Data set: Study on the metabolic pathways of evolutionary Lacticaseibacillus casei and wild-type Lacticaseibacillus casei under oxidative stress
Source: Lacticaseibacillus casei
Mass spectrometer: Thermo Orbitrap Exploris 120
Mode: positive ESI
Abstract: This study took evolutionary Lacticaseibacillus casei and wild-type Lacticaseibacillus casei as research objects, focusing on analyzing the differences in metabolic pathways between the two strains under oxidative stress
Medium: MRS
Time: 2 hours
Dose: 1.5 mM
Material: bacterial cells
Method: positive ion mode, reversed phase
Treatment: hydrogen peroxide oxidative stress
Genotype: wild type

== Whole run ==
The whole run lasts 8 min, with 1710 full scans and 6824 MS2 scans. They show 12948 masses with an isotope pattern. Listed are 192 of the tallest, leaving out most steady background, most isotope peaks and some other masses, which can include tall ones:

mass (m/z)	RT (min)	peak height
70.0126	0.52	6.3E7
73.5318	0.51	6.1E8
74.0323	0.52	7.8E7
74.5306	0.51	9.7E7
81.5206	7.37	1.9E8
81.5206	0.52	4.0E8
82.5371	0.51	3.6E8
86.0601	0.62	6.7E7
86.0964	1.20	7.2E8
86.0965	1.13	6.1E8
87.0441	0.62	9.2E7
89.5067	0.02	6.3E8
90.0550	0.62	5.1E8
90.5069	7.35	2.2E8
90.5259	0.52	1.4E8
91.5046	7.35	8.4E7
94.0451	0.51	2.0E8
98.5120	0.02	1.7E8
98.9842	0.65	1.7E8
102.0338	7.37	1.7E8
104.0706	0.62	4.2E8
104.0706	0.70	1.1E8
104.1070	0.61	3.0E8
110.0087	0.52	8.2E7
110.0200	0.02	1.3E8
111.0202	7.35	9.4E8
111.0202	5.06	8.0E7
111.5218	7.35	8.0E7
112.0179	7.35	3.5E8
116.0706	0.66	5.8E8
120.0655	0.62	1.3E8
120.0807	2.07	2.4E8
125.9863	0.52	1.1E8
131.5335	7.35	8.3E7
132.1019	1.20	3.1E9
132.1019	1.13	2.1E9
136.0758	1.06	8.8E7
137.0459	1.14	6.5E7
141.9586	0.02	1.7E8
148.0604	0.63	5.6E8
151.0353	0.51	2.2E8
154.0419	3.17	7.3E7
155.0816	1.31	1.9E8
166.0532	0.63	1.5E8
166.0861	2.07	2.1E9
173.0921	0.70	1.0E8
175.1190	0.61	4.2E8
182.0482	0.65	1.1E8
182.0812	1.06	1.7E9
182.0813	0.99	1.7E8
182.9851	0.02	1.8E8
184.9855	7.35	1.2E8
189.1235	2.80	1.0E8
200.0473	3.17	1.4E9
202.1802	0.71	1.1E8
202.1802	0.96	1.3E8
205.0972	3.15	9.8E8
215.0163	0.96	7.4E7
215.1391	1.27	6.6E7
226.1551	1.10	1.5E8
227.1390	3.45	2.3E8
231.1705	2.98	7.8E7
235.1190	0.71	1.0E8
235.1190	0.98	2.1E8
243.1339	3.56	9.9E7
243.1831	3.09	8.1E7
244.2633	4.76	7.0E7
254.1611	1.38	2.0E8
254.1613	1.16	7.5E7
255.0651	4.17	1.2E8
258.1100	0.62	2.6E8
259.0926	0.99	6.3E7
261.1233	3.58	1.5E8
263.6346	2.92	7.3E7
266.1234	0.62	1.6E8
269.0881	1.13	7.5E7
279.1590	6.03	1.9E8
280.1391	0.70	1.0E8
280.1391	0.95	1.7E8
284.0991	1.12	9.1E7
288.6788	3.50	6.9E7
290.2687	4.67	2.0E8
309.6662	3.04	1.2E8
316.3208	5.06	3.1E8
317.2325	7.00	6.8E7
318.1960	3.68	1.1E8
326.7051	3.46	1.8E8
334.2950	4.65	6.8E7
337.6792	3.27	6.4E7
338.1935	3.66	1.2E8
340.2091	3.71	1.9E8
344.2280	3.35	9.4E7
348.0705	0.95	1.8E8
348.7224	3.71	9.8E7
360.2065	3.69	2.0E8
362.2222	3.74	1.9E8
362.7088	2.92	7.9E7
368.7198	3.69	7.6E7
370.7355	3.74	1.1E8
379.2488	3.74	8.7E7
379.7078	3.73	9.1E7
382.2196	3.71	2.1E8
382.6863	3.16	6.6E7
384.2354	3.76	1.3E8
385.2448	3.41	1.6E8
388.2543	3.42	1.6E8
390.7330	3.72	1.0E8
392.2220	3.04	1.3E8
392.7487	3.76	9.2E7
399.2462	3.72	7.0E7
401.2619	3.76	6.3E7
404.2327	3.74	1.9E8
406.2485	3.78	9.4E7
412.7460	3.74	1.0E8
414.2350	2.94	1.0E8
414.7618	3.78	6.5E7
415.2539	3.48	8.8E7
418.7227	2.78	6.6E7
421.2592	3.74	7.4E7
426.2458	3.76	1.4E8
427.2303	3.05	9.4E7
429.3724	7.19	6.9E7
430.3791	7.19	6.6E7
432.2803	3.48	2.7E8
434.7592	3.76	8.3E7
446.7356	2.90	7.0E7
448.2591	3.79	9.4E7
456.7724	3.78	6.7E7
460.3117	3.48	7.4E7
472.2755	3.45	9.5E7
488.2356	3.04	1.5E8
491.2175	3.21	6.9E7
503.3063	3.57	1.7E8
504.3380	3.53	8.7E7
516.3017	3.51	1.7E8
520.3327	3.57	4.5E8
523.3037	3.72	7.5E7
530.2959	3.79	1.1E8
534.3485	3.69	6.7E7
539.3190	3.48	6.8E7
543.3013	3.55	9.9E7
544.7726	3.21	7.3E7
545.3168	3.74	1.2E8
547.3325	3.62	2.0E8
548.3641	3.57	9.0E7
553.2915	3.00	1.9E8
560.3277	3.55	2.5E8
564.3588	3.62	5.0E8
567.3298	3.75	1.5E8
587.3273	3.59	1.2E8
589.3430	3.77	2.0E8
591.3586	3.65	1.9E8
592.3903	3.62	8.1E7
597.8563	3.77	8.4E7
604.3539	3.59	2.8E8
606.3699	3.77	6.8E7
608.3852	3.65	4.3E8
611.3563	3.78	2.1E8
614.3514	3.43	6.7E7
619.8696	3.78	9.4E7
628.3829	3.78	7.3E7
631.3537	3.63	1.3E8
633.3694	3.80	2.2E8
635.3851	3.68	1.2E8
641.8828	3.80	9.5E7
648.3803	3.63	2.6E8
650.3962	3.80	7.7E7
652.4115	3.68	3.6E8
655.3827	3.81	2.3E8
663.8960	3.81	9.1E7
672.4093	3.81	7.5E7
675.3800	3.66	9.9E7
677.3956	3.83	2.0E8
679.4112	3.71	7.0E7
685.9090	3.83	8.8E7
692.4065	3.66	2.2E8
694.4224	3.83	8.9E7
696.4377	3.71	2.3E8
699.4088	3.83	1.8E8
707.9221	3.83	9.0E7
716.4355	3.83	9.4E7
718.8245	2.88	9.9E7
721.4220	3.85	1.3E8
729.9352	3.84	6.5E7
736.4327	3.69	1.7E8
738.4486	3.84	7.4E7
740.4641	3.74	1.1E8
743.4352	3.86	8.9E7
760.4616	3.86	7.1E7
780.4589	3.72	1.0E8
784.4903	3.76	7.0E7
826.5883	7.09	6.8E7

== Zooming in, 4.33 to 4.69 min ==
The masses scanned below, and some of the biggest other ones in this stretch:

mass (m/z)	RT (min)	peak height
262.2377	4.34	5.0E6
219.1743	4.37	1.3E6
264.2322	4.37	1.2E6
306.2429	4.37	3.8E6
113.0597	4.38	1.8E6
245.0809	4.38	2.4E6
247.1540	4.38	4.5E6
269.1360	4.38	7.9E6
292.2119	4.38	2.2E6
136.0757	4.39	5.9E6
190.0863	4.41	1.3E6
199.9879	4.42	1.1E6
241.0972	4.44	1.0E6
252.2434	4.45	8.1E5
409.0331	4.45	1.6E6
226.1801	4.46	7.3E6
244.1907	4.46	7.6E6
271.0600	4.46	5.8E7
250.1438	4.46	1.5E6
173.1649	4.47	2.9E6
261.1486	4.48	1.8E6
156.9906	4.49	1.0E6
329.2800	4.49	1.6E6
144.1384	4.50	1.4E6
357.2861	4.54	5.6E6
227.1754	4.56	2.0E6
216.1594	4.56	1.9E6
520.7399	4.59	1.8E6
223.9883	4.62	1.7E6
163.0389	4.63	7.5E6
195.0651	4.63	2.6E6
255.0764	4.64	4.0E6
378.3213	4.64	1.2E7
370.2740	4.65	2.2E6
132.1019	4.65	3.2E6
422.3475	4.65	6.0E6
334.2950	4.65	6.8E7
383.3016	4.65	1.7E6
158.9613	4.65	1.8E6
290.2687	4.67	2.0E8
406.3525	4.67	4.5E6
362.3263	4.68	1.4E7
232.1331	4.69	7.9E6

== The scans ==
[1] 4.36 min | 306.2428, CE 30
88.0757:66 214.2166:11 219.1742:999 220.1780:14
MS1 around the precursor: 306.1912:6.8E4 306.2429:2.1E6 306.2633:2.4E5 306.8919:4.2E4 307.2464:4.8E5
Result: The ion is C19H32NO2+. Likely class: Benzene and substituted derivatives.
Peaks: 219.1742: C15H23O+ (loss of C4H9NO) | 88.0757: C4H10NO+

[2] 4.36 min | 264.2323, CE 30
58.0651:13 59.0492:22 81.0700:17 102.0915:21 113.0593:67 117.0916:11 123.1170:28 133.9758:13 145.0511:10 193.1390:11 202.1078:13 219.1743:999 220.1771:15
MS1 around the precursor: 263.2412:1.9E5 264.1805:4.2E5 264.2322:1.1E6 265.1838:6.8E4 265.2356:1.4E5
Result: The ion is C17H30NO+. Likely class: Benzene and substituted derivatives.
Peaks: 219.1743: C15H23O+ (loss of C2H7N)

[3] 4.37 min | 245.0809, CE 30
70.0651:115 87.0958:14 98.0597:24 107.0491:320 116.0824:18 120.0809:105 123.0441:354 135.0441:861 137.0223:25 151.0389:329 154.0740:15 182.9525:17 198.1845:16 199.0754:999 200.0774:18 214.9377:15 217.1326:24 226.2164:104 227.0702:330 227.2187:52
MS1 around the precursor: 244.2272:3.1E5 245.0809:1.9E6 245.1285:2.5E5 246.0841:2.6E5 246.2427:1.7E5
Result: Formula only (level 4): C14H12O4, [M+H]+.
Peaks: 227.0702: C14H11O3+ (loss of H2O) | 199.0754: C13H11O2+ (loss of CH2O2) | 151.0389: C8H7O3+ (loss of C6H6O) | 135.0441: C8H7O2+ | 123.0441: C7H7O2+ | 107.0491: C7H7O+

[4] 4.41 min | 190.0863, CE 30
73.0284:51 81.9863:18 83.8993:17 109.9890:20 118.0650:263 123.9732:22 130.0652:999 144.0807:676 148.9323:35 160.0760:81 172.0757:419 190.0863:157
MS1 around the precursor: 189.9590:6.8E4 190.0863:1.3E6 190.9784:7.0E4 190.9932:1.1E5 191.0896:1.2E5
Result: Likely formula C11H11NO2 ([M+H]+, ion C11H12NO2+). Likely class: Indoles and derivatives.
Peaks: 190.0863: C11H12NO2+ (precursor) | 172.0757: C11H10NO+ (loss of H2O) | 160.0760: C10H10NO+ (loss of CH2O) | 144.0807: C10H10N+ (loss of CH2O2) | 130.0652: C9H8N+ (loss of C2H4O2) | 118.0650: C8H8N+ (loss of C3H4O2) | 73.0284: C3H5O2+
Possible structures for C11H11NO2 [M+H]+ (probability): 2-hydroxy-3-(1H-indol-3-yl)propanal, O=CC(O)Cc1c[nH]c2ccccc12, p=0.25 | 2-hydroxy-3-(1H-indol-2-yl)propanal, O=CC(O)Cc1cc2ccccc2[nH]1, p=0.05 | other, p=0.70

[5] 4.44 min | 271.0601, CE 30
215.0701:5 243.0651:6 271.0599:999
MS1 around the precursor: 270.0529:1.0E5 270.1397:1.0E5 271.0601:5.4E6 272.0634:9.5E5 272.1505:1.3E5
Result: The ion is C15H11O5+.
Peaks: 271.0599: C15H11O5+ (precursor) | 243.0651: C14H11O4+ (loss of CO) | 215.0701: C13H11O3+ (loss of C2O2)

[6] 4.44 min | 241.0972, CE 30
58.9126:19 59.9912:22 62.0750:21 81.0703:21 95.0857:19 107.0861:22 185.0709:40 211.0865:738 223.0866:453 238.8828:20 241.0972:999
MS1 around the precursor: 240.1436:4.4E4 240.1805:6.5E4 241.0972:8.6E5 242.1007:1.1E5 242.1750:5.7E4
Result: Likely formula C14H12N2O2 ([M+H]+, ion C14H13N2O2+).
Peaks: 241.0972: C14H13N2O2+ (precursor) | 223.0866: C14H11N2O+ (loss of H2O) | 211.0865: C13H11N2O+ (loss of CH2O) | 185.0709: C11H9N2O+ (loss of C3H4O)
Possible structures for C14H12N2O2 [M+H]+ (probability): 3-hydroxy-1-(9H-pyrido[3,4-b]indol-1-yl)propan-1-one, O=C(CCO)c1nccc2c1[nH]c1ccccc12 (in silico), p=0.21 | other, p=0.79

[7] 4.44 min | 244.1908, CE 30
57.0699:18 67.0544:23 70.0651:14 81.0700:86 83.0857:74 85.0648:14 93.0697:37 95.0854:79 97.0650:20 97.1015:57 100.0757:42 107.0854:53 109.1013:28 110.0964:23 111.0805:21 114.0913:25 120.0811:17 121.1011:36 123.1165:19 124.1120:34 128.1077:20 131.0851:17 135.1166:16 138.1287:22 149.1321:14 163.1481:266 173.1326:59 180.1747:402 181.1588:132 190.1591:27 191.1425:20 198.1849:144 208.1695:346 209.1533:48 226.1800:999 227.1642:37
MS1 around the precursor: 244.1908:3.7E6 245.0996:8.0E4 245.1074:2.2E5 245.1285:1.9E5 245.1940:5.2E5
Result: Likely formula C13H25NO3 ([M+H]+, ion C13H26NO3+). Likely class: Fatty Acyls.
Peaks: 226.1800: C13H24NO2+ (loss of H2O) | 209.1533: C13H21O2+ (loss of H2O + NH3) | 208.1695: C13H22NO+ (loss of 2 H2O) | 198.1849: C12H24NO+ (loss of CH2O2) | 181.1588: C12H21O+ (loss of CH5NO2) | 180.1747: C12H22N+ (loss of CH2O2 + H2O) | 173.1326: C13H17+ | 163.1481: C12H19+ | 107.0854: C8H11+ | 100.0757: C5H10NO+ | 97.1015: C7H13+ | 95.0854: C7H11+ | 83.0857: C6H11+ | 81.0700: C6H9+
Possible structures for C13H25NO3 [M+H]+ (probability): 13-amino-13-oxotridecanoic acid, NC(=O)CCCCCCCCCCCC(=O)O (in silico), p=0.21 | other, p=0.79

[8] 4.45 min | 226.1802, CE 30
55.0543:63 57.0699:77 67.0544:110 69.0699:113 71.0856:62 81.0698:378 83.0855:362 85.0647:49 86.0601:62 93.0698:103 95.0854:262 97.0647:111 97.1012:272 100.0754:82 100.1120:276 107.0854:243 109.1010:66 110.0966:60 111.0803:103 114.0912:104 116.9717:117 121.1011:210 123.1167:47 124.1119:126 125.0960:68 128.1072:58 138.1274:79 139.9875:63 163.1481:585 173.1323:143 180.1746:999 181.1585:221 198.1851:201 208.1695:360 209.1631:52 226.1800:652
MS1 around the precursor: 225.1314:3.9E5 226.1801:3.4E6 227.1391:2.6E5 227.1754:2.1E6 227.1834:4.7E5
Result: Elutes with scan 7, and together they fit one molecule, C13H25NO3, as [M+H]+ there and [M+H-H2O]+ here. That would make the ion C13H24NO2+.
Peaks: 226.1800: C13H24NO2+ (precursor) | 208.1695: C13H22NO+ (loss of H2O) | 198.1851: C12H24NO+ (loss of CO) | 181.1585: C12H21O+ (loss of CH3NO) | 180.1746: C12H22N+ (loss of CH2O2) | 173.1323: C13H17+ (loss of 2 H2O + NH3) | 163.1481: C12H19+ (loss of CH5NO2) | 138.1274: C9H16N+ (loss of C4H8O2) | 128.1072: C7H14NO+ (loss of C6H10O) | 125.0960: C8H13O+ | 124.1119: C8H14N+ | 123.1167: C9H15+ | 121.1011: C9H13+ | 114.0912: C6H12NO+ | 111.0803: C7H11O+ | 110.0966: C7H12N+ | 109.1010: C8H13+ | 107.0854: C8H11+ | 100.1120: C6H14N+ | 100.0754: C5H10NO+ | 97.1012: C7H13+ | 97.0647: C6H9O+ | 95.0854: C7H11+ | 93.0698: C7H9+ | 86.0601: C4H8NO+ | 85.0647: C5H9O+ | 83.0855: C6H11+ | 81.0698: C6H9+ | 71.0856: C5H11+ | 69.0699: C5H9+ | 67.0544: C5H7+ | 57.0699: C4H9+ | 55.0543: C4H7+

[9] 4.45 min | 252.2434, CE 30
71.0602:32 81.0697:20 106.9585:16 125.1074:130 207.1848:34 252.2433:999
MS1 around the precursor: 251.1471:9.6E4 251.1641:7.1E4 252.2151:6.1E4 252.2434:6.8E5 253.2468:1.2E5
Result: The ion is C15H30N3+.
Peaks: 252.2433: C15H30N3+ (precursor) | 207.1848: C13H23N2+ (loss of C2H7N) | 125.1074: C7H13N2+ | 81.0697: C6H9+ | 71.0602: C3H7N2+

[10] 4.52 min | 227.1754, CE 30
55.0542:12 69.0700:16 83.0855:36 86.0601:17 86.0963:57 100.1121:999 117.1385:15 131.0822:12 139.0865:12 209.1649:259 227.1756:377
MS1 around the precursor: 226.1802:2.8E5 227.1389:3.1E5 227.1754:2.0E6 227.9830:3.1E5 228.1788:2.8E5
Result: [M+H]+ of C12H22N2O2; best candidate, uncertain: 1,8-diazacyclotetradecane-2,7-dione, O=C1CCCCC(=O)NCCCCCCN1.
Peaks: 227.1756: C12H23N2O2+ (precursor) | 209.1649: C12H21N2O+ (loss of H2O) | 100.1121: C6H14N+ | 86.0963: C5H12N+
Possible structures for C12H22N2O2 [M+H]+ (probability): 1,8-diazacyclotetradecane-2,7-dione, O=C1CCCCC(=O)NCCCCCCN1, p=0.53 | other, p=0.47

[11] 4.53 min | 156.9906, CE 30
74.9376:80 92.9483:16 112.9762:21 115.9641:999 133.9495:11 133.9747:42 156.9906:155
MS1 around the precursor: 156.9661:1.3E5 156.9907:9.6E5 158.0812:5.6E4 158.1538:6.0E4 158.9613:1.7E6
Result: Reads as inorganic or metal-containing ion.

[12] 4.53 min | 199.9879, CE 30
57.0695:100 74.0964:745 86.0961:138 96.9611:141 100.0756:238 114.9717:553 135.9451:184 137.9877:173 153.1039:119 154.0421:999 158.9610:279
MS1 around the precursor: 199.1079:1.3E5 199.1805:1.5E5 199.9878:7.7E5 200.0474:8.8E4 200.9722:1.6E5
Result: Unassigned.

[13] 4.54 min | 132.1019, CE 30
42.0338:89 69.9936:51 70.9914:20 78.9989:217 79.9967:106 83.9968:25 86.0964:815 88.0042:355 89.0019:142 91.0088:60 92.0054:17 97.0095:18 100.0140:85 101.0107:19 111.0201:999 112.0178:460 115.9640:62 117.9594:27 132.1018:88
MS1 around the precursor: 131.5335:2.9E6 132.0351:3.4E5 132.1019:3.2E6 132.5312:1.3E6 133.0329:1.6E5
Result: The ion is C6H14NO2+. Much of the strong signal is not assigned to this ion. The spectrum may be mixed.

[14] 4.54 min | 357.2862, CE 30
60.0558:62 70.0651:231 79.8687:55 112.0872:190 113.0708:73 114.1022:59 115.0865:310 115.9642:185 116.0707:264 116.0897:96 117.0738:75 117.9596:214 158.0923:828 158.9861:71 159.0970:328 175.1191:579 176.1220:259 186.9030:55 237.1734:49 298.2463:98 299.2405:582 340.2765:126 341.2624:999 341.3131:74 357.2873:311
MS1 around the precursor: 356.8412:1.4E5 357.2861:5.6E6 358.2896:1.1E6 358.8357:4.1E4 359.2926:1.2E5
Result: The ion is C18H37N4O3+.

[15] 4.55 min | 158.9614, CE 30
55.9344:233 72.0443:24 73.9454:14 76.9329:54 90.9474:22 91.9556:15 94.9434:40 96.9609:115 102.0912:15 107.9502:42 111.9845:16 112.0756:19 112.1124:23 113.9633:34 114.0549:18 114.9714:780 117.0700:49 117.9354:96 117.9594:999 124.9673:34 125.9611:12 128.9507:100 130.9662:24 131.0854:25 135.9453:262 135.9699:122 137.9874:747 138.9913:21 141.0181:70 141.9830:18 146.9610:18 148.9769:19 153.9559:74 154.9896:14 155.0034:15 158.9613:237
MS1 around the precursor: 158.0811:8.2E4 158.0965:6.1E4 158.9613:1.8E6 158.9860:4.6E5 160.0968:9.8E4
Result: Reads as salt cluster ion.

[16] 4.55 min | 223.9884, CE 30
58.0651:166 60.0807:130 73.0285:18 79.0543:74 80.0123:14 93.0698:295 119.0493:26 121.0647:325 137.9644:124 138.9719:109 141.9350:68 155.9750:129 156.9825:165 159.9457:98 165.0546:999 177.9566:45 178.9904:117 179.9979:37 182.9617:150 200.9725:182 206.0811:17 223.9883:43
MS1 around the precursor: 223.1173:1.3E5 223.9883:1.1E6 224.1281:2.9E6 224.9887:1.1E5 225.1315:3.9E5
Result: Not annotated. The spectrum may be mixed.

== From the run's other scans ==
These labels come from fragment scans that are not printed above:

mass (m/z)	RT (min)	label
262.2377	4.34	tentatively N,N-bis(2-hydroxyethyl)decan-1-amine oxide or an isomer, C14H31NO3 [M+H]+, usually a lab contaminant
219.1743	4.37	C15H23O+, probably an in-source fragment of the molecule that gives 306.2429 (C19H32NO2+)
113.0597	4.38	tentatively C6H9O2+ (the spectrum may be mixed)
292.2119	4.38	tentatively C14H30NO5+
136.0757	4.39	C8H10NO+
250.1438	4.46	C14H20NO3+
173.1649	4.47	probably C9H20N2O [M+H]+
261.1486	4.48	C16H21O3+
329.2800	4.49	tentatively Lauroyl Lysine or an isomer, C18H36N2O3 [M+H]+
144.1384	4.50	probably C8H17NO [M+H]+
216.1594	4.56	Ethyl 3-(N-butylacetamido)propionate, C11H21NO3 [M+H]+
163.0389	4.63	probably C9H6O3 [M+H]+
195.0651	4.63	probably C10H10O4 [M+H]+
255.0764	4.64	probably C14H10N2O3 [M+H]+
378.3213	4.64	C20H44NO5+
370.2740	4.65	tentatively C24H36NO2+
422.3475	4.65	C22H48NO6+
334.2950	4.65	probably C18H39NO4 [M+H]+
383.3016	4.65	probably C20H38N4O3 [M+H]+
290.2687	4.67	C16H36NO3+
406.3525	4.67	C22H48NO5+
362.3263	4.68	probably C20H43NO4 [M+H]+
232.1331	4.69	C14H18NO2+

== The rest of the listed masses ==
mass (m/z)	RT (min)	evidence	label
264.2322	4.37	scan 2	C17H30NO+
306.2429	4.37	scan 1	C19H32NO2+
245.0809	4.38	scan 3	probably C14H12O4 [M+H]+
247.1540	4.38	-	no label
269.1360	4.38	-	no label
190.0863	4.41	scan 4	probably C11H11NO2 [M+H]+
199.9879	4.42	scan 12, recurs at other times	no label (perhaps background, or a peak's tail)
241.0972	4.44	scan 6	probably C14H12N2O2 [M+H]+
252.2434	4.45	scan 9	C15H30N3+
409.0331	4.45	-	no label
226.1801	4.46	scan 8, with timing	probably [M+H-H2O]+ of the molecule that gives 244.1907 (C13H25NO3)
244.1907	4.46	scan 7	probably C13H25NO3 [M+H]+
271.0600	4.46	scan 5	C15H11O5+
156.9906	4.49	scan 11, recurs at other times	probably an inorganic or metal-containing ion (perhaps background, or a peak's tail)
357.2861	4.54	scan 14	probably C18H37N4O3+
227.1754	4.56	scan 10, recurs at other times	tentatively 1,8-diazacyclotetradecane-2,7-dione, C12H22N2O2 [M+H]+, usually a lab contaminant (perhaps background, or a peak's tail)
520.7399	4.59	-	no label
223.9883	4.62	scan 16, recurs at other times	no label (perhaps background, or a peak's tail)
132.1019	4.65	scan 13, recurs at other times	probably C6H14NO2+ (the spectrum may be mixed) (perhaps background, or a peak's tail)
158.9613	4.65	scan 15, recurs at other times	probably a salt cluster ion (perhaps background, or a peak's tail)

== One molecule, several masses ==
- At 4.46 min, 2 masses probably come from one molecule, C13H25NO3: 244.1907 [M+H]+ and 226.1801 [M+H-H2O]+.